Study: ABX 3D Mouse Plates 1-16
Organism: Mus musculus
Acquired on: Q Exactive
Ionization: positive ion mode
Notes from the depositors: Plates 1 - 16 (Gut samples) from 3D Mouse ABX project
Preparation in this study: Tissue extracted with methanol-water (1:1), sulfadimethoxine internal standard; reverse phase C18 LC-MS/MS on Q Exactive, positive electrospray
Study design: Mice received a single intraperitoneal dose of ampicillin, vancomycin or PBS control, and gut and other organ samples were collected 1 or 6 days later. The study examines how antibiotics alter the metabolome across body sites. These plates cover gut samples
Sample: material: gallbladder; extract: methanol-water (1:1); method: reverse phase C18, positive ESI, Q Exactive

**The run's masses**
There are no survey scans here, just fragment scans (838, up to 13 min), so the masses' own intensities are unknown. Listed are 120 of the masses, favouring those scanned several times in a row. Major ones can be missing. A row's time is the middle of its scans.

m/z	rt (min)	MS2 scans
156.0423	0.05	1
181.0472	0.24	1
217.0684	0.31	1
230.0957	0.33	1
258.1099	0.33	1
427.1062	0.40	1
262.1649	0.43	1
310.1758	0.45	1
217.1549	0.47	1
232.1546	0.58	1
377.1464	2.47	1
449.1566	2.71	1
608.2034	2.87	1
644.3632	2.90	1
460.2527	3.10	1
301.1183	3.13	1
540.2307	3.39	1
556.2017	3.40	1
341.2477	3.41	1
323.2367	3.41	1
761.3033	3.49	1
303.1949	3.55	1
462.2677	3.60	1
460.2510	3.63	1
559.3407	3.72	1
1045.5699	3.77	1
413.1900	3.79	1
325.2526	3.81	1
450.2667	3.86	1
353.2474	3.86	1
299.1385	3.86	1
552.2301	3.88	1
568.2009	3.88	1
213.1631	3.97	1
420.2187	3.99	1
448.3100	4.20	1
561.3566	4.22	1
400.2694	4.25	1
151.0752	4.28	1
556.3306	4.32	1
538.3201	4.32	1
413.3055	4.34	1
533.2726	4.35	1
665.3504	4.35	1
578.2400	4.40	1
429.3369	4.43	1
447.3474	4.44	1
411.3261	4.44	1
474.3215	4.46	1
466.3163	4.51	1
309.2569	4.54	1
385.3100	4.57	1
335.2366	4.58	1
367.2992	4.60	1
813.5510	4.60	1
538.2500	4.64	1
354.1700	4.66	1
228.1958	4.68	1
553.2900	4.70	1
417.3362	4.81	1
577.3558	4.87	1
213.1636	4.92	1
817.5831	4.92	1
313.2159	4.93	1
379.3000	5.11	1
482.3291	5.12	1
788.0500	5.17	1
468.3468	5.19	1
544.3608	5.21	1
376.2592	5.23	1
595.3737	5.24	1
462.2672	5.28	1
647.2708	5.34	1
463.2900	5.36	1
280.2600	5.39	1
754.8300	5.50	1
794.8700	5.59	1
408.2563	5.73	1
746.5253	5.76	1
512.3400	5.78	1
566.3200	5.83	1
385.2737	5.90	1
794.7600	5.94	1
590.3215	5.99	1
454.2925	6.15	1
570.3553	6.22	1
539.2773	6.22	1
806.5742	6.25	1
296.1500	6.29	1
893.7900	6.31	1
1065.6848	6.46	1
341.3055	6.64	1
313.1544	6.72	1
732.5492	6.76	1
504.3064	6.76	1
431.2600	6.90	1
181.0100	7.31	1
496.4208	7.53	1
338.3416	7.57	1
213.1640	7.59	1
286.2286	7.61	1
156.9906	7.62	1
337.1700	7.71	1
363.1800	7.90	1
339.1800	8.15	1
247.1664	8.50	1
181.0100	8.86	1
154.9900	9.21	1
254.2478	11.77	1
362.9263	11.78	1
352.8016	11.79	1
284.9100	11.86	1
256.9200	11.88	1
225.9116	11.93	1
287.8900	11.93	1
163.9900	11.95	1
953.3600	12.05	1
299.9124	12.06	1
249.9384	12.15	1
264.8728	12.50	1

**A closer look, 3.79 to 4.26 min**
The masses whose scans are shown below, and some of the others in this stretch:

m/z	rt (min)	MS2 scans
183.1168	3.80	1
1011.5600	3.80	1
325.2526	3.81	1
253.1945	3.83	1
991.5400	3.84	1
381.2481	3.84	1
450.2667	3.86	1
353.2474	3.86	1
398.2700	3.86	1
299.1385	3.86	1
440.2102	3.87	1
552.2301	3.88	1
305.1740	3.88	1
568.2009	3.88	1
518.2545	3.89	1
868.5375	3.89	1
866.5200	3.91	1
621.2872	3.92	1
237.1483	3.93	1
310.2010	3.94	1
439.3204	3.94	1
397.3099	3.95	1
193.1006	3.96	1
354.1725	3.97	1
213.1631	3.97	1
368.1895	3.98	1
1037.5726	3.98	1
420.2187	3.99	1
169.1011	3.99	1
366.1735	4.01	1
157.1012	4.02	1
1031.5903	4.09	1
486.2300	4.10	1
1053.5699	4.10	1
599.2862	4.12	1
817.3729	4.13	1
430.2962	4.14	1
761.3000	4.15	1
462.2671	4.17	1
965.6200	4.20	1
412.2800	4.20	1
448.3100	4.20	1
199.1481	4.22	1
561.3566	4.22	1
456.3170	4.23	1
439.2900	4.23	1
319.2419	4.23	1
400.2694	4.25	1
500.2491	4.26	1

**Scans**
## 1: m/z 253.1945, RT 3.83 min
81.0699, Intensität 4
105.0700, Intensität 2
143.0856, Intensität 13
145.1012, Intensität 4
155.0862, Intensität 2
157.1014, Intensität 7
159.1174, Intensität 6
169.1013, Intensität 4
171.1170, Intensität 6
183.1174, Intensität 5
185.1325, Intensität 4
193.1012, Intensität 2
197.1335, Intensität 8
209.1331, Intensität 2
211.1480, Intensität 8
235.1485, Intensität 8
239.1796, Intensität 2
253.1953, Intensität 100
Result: The ion is C19H25+.
Peak assignments: 253.1953 C19H25+ (precursor) | 239.1796 C18H23+ (loss of CH2) | 211.1480 C16H19+ (loss of C3H6) | 209.1331 C16H17+ (loss of C3H8) | 197.1335 C15H17+ (loss of C4H8) | 185.1325 C14H17+ (loss of C5H8) | 183.1174 C14H15+ (loss of C5H10) | 171.1170 C13H15+ (loss of C6H10) | 169.1013 C13H13+ (loss of C6H12) | 159.1174 C12H15+ (loss of C7H10) | 157.1014 C12H13+ (loss of C7H12) | 155.0862 C12H11+ (loss of C7H14) | 145.1012 C11H13+ | 143.0856 C11H11+ | 105.0700 C8H9+ | 81.0699 C6H9+
Chance of each structure: Dehydroepiandrosterone, CC12CCC3C(CC=C4CC(O)CCC43C)C1CCC2=O as [M+H-2H2O]+ 0.43 | Cc1ccc2c(c1)C(O)CC1C2CCC2(C)CCCC12 as [M+H-H2O]+ 0.03 | other 0.54

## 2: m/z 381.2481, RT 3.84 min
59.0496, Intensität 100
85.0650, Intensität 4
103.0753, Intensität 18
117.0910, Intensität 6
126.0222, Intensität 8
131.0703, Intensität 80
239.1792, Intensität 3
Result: Likely formula C18H36O8 ([M+H]+, ion C18H37O8+). Likely class: Organooxygen compounds.
Peak assignments: 131.0703 C6H11O3+ | 117.0910 C6H13O2+ | 103.0753 C5H11O2+ | 85.0650 C5H9O+ | 59.0496 C3H7O+
Chance of each structure for C18H36O8 [M+H]+: CC(O)COC(C)COC(C)COC(C)COC(C)COC(C)C(=O)O (in silico) 0.18 | CC(O)COC(C)COC(C)COC(C)C(=O)OC(C)COC(C)CO 0.05 | CC(O)COC(C)COC(C)COC(C)COC(C)COCCC(=O)O 0.03 | other 0.74

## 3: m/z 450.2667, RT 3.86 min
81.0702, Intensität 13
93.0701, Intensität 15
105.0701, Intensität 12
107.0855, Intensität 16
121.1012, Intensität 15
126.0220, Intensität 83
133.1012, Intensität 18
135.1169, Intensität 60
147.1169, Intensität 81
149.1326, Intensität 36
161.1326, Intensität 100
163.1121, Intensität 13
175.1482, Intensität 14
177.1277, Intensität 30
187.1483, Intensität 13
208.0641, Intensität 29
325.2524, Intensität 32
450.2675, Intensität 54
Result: The ion is C25H40NO4S+. Likely class: Steroids and steroid derivatives.
Peak assignments: 450.2675 C25H40NO4S+ (precursor) | 325.2524 C23H33O+ | 208.0641 C7H14NO4S+ | 187.1483 C14H19+ | 177.1277 C12H17O+ | 175.1482 C13H19+ | 163.1121 C11H15O+ | 161.1326 C12H17+ | 149.1326 C11H17+ | 147.1169 C11H15+ | 135.1169 C10H15+ | 133.1012 C10H13+ | 126.0220 C2H8NO3S+ | 121.1012 C9H13+ | 107.0855 C8H11+ | 105.0701 C8H9+ | 93.0701 C7H9+ | 81.0702 C6H9+

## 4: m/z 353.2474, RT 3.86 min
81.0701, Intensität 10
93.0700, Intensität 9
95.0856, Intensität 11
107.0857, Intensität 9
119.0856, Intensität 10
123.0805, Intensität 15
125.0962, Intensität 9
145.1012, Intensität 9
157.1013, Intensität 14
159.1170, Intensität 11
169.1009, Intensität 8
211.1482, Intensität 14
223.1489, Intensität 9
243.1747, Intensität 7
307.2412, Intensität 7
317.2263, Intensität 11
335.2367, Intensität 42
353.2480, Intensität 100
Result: The ion is C24H33O2+.
Peak assignments: 353.2480 C24H33O2+ (precursor) | 335.2367 C24H31O+ (loss of H2O) | 317.2263 C24H29+ (loss of 2 H2O) | 307.2412 C23H31+ (loss of CH2O2) | 243.1747 C17H23O+ | 223.1489 C17H19+ | 211.1482 C16H19+ | 169.1009 C13H13+ | 159.1170 C12H15+ | 157.1013 C12H13+ | 145.1012 C11H13+ | 125.0962 C8H13O+ | 123.0805 C8H11O+ | 119.0856 C9H11+ | 107.0857 C8H11+ | 95.0856 C7H11+ | 93.0700 C7H9+ | 81.0701 C6H9+

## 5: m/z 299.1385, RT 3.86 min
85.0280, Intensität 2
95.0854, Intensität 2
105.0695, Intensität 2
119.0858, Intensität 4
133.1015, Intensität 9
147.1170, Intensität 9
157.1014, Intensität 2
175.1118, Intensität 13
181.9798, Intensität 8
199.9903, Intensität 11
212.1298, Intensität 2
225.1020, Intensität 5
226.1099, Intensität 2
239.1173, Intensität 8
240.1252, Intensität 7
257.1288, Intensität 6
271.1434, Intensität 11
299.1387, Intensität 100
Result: Tentative composition C17H19N2O3+. Possibly formed in the source.
Peak assignments: 299.1387 C17H19N2O3+ (precursor) | 271.1434 C16H19N2O2+ (loss of CO) | 257.1288 C15H17N2O2+ (loss of C2H2O) | 240.1252 C15H16N2O+• | 239.1173 C15H15N2O+ (loss of C2H4O2) | 226.1099 C14H14N2O+• | 225.1020 C14H13N2O+ (loss of C3H6O2) | 175.1118 C12H15O+ | 157.1014 C12H13+ | 147.1170 C11H15+ | 133.1015 C10H13+ | 119.0858 C9H11+ | 105.0695 C8H9+ | 95.0854 C7H11+ | 85.0280 C4H5O2+

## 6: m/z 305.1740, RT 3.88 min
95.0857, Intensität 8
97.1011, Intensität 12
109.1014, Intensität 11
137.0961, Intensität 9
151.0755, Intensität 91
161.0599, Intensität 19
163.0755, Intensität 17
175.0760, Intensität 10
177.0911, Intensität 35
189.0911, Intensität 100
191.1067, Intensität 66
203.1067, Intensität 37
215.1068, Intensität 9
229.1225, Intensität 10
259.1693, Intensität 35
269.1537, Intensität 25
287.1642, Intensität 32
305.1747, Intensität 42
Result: The ion is C18H25O4+.
Peak assignments: 305.1747 C18H25O4+ (precursor) | 287.1642 C18H23O3+ (loss of H2O) | 269.1537 C18H21O2+ (loss of 2 H2O) | 259.1693 C17H23O2+ (loss of CH2O2) | 229.1225 C15H17O2+ (loss of C3H8O2) | 215.1068 C14H15O2+ (loss of C4H10O2) | 203.1067 C13H15O2+ | 191.1067 C12H15O2+ | 189.0911 C12H13O2+ | 177.0911 C11H13O2+ | 175.0760 C11H11O2+ | 163.0755 C10H11O2+ | 161.0599 C10H9O2+ | 151.0755 C9H11O2+ | 137.0961 C9H13O+ | 109.1014 C8H13+ | 97.1011 C7H13+ | 95.0857 C7H11+

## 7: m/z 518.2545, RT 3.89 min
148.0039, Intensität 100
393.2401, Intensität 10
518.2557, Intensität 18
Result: Likely formula C26H41NO6S ([M+Na]+, ion C26H41NNaO6S+). Likely class: Steroids and steroid derivatives.
Peak assignments: 518.2557 C26H41NNaO6S+ (precursor) | 393.2401 C24H34NaO3+

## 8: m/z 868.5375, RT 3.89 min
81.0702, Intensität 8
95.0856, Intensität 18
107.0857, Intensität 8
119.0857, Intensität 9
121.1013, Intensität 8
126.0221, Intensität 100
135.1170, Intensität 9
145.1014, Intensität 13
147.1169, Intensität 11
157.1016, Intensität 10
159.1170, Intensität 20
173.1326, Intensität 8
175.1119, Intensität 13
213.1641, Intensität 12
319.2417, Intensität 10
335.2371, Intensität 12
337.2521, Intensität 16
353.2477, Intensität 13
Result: Small ions: 173.1326 C13H17+, 159.1170 C12H15+, 157.1016 C12H13+, 147.1169 C11H15+, 145.1014 C11H13+, 135.1170 C10H15+, 121.1013 C9H13+, 119.0857 C9H11+, 107.0857 C8H11+, 95.0856 C7H11+, 81.0702 C6H9+. Formula: undetermined. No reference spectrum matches.

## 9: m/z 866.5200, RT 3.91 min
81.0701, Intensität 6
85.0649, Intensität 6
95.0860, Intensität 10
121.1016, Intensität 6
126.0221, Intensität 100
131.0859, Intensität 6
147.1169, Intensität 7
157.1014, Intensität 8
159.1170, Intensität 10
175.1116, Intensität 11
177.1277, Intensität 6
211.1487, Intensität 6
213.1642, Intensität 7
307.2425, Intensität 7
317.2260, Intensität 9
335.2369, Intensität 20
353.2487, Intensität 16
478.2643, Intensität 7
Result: Small ions: 159.1170 C12H15+, 157.1014 C12H13+, 147.1169 C11H15+, 131.0859 C10H11+, 121.1016 C9H13+, 95.0860 C7H11+, 85.0649 C5H9O+, 81.0701 C6H9+. Formula: undetermined. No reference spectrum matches.

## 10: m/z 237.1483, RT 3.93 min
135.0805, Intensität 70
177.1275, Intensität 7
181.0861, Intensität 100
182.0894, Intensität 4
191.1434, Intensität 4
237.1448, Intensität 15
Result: The ion is C14H21O3+.
Peak assignments: 181.0861 C10H13O3+ (loss of C4H8) | 177.1275 C12H17O+ (loss of C2H4O2) | 135.0805 C9H11O+

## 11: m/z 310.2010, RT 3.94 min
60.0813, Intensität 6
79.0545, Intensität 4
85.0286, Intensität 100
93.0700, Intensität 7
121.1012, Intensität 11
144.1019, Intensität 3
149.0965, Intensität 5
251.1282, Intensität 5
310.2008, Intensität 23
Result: Fragments are those of a acylcarnitine. Mass fits CAR 10:3, C17H27NO4, as [M+H]+.
Peak assignments: 310.2008 C17H28NO4+ (precursor) | 251.1282 C14H19O4+ (loss of C3H9N) | 149.0965 C10H13O+ | 121.1012 C9H13+ | 93.0700 C7H9+ | 85.0286 C4H5O2+ | 60.0813 C3H10N+

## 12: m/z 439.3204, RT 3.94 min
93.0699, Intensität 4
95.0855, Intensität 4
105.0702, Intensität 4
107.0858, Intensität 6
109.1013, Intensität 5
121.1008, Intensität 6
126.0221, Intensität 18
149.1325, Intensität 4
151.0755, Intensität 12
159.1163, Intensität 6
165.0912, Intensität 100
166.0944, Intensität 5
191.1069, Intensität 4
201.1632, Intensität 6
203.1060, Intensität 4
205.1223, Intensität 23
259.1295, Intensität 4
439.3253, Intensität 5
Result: The ion is C29H43O3+.
Peak assignments: 439.3253 C29H43O3+ (precursor) | 205.1223 C13H17O2+ | 203.1060 C13H15O2+ | 201.1632 C15H21+ | 191.1069 C12H15O2+ | 165.0912 C10H13O2+ | 159.1163 C12H15+ | 151.0755 C9H11O2+ | 121.1008 C9H13+ | 109.1013 C8H13+ | 107.0858 C8H11+ | 105.0702 C8H9+ | 95.0855 C7H11+ | 93.0699 C7H9+

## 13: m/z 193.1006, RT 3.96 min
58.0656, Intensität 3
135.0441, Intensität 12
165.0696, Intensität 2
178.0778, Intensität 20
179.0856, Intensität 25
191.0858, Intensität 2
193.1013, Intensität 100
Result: The ion is C15H13+.
Peak assignments: 193.1013 C15H13+ (precursor) | 179.0856 C14H11+ (loss of CH2) | 178.0778 C14H10+• | 165.0696 C13H9+ (loss of C2H4)
Chance of each structure for C15H14O [M+H-H2O]+: 10-methyl-9,10-dihydroanthracen-9-ol, CC1c2ccccc2C(O)c2ccccc21 0.09 | p-Methoxystilbene, COc1ccc(C=Cc2ccccc2)cc1 0.07 | other 0.84

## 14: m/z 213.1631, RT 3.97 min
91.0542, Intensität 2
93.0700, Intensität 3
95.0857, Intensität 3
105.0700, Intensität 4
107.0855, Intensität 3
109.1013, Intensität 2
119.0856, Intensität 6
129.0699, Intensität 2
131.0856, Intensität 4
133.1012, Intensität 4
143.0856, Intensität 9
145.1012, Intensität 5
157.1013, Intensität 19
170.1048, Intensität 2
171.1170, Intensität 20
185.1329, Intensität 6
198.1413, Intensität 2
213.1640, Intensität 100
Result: The ion is C16H21+.
Peak assignments: 213.1640 C16H21+ (precursor) | 198.1413 C15H18+• | 185.1329 C14H17+ (loss of C2H4) | 171.1170 C13H15+ (loss of C3H6) | 157.1013 C12H13+ (loss of C4H8) | 145.1012 C11H13+ (loss of C5H8) | 143.0856 C11H11+ (loss of C5H10) | 133.1012 C10H13+ (loss of C6H8) | 131.0856 C10H11+ (loss of C6H10) | 129.0699 C10H9+ (loss of C6H12) | 119.0856 C9H11+ (loss of C7H10) | 109.1013 C8H13+ | 107.0855 C8H11+ | 105.0700 C8H9+ | 95.0857 C7H11+ | 93.0700 C7H9+ | 91.0542 C7H7+

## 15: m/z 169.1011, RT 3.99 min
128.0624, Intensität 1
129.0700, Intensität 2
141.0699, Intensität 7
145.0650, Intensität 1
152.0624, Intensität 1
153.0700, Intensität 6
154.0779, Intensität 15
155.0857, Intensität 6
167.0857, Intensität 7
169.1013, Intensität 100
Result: The ion is C13H13+.
Peak assignments: 169.1013 C13H13+ (precursor) | 155.0857 C12H11+ (loss of CH2) | 154.0779 C12H10+• | 153.0700 C12H9+ (loss of CH4) | 141.0699 C11H9+ (loss of C2H4) | 129.0700 C10H9+ (loss of C3H4)

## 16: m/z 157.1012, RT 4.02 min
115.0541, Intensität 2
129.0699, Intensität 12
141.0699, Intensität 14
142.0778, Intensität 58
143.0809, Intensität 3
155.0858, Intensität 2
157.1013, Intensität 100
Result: The ion is C12H13+.
Peak assignments: 157.1013 C12H13+ (precursor) | 142.0778 C11H10+• | 141.0699 C11H9+ (loss of CH4) | 129.0699 C10H9+ (loss of C2H4)

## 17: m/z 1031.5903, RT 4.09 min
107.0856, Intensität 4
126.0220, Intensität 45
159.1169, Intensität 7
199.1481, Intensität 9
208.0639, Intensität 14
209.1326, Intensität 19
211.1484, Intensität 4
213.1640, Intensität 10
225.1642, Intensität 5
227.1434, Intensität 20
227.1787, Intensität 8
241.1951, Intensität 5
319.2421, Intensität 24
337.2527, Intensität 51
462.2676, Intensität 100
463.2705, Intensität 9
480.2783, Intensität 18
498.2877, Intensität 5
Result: The ion is C52H91N2O14S2+. Likely class: Steroids and steroid derivatives.
Peak assignments: 480.2783 C26H42NO5S+ | 462.2676 C26H40NO4S+ | 241.1951 C18H25+ | 227.1787 C17H23+ | 227.1434 C16H19O+ | 225.1642 C17H21+ | 213.1640 C16H21+ | 208.0639 C7H14NO4S+ | 199.1481 C15H19+ | 159.1169 C12H15+ | 126.0220 C2H8NO3S+

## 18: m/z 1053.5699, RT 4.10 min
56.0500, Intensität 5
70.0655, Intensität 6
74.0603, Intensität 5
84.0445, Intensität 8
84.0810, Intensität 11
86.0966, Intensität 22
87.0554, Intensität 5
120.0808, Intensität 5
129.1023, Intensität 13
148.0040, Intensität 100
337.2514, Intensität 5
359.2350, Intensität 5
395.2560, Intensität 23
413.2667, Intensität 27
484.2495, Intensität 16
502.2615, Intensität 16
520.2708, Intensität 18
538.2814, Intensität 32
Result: The ion is C52H90N2NaO14S2+. Likely class: Steroids and steroid derivatives.
Peak assignments: 129.1023 C6H13N2O+ | 120.0808 C8H10N+ | 87.0554 C3H7N2O+ | 86.0966 C5H12N+ | 84.0810 C5H10N+ | 84.0445 C4H6NO+ | 74.0603 C3H8NO+ | 70.0655 C4H8N+ | 56.0500 C3H6N+

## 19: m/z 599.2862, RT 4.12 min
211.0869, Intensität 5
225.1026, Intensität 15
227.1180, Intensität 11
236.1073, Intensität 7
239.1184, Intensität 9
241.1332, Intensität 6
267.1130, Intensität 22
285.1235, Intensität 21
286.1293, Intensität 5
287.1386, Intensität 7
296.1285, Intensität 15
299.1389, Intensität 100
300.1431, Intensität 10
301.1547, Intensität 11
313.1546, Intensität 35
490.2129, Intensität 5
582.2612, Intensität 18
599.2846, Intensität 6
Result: Likely formula C34H38N4O6 ([M+H]+, ion C34H39N4O6+). Likely class: Tetrapyrroles and derivatives.
Peak assignments: 599.2846 C34H39N4O6+ (precursor) | 582.2612 C34H36N3O6+ (loss of NH3) | 490.2129 C31H28N3O3+ | 313.1546 C18H21N2O3+ | 301.1547 C17H21N2O3+ | 299.1389 C17H19N2O3+ | 296.1285 C18H18NO3+ | 287.1386 C16H19N2O3+ | 285.1235 C16H17N2O3+ | 267.1130 C16H15N2O2+ | 241.1332 C15H17N2O+ | 239.1184 C15H15N2O+ | 236.1073 C16H14NO+ | 227.1180 C14H15N2O+ | 225.1026 C14H13N2O+ | 211.0869 C13H11N2O+

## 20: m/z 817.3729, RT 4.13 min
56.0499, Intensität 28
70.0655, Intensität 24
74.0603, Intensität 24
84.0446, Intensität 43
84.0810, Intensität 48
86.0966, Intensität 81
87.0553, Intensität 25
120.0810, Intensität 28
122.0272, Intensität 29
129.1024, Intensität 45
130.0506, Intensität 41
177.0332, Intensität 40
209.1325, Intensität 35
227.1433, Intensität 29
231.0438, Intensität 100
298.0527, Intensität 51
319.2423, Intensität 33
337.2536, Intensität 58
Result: Small ions: 130.0506 C5H8NO3+, 129.1024 C6H13N2O+, 120.0810 C8H10N+, 87.0553 C3H7N2O+, 86.0966 C5H12N+, 84.0810 C5H10N+, 84.0446 C4H6NO+, 74.0603 C3H8NO+, 70.0655 C4H8N+, 56.0499 C3H6N+. Formula: undetermined. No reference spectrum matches.

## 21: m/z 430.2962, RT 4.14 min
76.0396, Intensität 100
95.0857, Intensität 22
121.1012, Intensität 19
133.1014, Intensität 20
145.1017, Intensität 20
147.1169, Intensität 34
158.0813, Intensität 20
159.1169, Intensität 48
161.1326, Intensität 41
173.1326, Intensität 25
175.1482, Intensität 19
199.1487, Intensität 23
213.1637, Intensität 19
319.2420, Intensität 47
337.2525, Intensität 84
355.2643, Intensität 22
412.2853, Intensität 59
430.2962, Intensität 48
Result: The ion is C26H40NO4+. Likely class: Steroids and steroid derivatives.
Peak assignments: 430.2962 C26H40NO4+ (precursor) | 412.2853 C26H38NO3+ (loss of H2O) | 355.2643 C24H35O2+ (loss of C2H5NO2) | 337.2525 C24H33O+ (loss of C2H7NO3) | 319.2420 C24H31+ | 213.1637 C16H21+ | 199.1487 C15H19+ | 175.1482 C13H19+ | 173.1326 C13H17+ | 161.1326 C12H17+ | 159.1169 C12H15+ | 158.0813 C7H12NO3+ | 147.1169 C11H15+ | 145.1017 C11H13+ | 133.1014 C10H13+ | 121.1012 C9H13+ | 95.0857 C7H11+ | 76.0396 C2H6NO2+

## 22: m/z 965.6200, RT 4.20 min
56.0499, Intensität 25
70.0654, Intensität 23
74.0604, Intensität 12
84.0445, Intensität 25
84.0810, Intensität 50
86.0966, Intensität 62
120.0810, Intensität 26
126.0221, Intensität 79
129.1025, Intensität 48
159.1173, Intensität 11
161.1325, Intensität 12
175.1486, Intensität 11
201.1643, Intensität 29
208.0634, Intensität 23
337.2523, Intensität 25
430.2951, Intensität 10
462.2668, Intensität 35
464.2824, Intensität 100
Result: Small ions: 161.1325 C12H17+, 159.1173 C12H15+, 129.1025 C6H13N2O+, 120.0810 C8H10N+, 86.0966 C5H12N+, 84.0810 C5H10N+, 84.0445 C4H6NO+, 74.0604 C3H8NO+, 70.0654 C4H8N+, 56.0499 C3H6N+. Formula: undetermined. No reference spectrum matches.

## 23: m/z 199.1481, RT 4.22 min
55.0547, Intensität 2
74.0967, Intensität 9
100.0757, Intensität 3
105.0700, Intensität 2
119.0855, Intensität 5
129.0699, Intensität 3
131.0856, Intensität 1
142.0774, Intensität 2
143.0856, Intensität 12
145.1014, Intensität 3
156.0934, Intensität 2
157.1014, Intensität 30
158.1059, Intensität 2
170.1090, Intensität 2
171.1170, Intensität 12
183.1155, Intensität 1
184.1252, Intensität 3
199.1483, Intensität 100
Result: The ion is C15H19+.
Peak assignments: 199.1483 C15H19+ (precursor) | 171.1170 C13H15+ (loss of C2H4) | 157.1014 C12H13+ (loss of C3H6) | 145.1014 C11H13+ (loss of C4H6) | 143.0856 C11H11+ (loss of C4H8) | 131.0856 C10H11+ (loss of C5H8) | 129.0699 C10H9+ (loss of C5H10) | 119.0855 C9H11+ (loss of C6H8) | 105.0700 C8H9+ (loss of C7H10) | 55.0547 C4H7+

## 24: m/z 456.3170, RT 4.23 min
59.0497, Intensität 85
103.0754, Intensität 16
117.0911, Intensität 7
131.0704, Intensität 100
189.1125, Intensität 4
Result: Likely formula C21H42O9 ([M+NH4]+, ion C21H46NO9+). Likely class: Organooxygen compounds.
Peak assignments: 131.0704 C6H11O3+ | 117.0911 C6H13O2+ | 103.0754 C5H11O2+ | 59.0497 C3H7O+
Chance of each structure for C21H42O9 [M+NH4]+: CC(O)COC(C)COC(C)COC(C)COC(C)COC(C)COC(C)C(=O)O (in silico) 0.15 | CC(O)COC(C)COC(C)COC(C)COC(C)COC(C)COCCC(=O)O 0.05 | other 0.80

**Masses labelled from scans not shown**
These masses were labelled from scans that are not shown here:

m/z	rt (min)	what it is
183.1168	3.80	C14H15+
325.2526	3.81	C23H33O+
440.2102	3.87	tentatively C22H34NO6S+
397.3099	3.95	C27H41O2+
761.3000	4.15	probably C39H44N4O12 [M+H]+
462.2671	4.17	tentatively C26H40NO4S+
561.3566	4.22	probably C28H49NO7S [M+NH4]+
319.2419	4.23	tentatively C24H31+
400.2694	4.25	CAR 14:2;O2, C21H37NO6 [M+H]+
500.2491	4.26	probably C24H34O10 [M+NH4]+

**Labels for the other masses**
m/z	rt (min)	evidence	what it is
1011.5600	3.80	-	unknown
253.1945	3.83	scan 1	C19H25+
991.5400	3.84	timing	probably [2M+H]+ of the molecule that gives 518.2545 (C26H41NO6S)
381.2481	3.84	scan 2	probably C18H36O8 [M+H]+
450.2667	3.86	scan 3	C25H40NO4S+
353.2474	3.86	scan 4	C24H33O2+
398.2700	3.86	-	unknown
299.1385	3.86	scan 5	tentatively C17H19N2O3+
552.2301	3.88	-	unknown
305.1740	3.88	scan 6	C18H25O4+
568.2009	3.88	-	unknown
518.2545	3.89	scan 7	probably C26H41NO6S [M+Na]+
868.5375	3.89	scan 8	unknown
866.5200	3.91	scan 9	unknown
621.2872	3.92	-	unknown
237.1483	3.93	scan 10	C14H21O3+
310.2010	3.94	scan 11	CAR 10:3, C17H27NO4 [M+H]+
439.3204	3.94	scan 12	C29H43O3+
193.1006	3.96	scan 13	C15H13+
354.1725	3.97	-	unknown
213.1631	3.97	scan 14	C16H21+
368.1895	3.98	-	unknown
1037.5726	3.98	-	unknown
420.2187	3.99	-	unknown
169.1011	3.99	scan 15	C13H13+
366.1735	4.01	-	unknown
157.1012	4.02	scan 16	C12H13+
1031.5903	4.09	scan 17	C52H91N2O14S2+
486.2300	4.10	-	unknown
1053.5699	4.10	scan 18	C52H90N2NaO14S2+
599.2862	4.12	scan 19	probably C34H38N4O6 [M+H]+
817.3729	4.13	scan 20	unknown
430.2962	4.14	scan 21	C26H40NO4+
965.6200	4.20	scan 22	unknown
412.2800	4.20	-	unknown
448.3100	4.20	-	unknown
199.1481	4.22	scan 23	C15H19+
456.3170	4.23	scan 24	probably C21H42O9 [M+NH4]+
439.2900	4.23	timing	probably [M+H]+ of the molecule that gives 456.3170 (C21H42O9)

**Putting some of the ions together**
- At 3.89 min, 2 masses probably come from one molecule, C26H41NO6S: 518.2545 [M+Na]+ and 991.5400 [2M+H]+.
- At 4.23 min, 2 masses probably come from one molecule, C21H42O9: 456.3170 [M+NH4]+ and 439.2900 [M+H]+.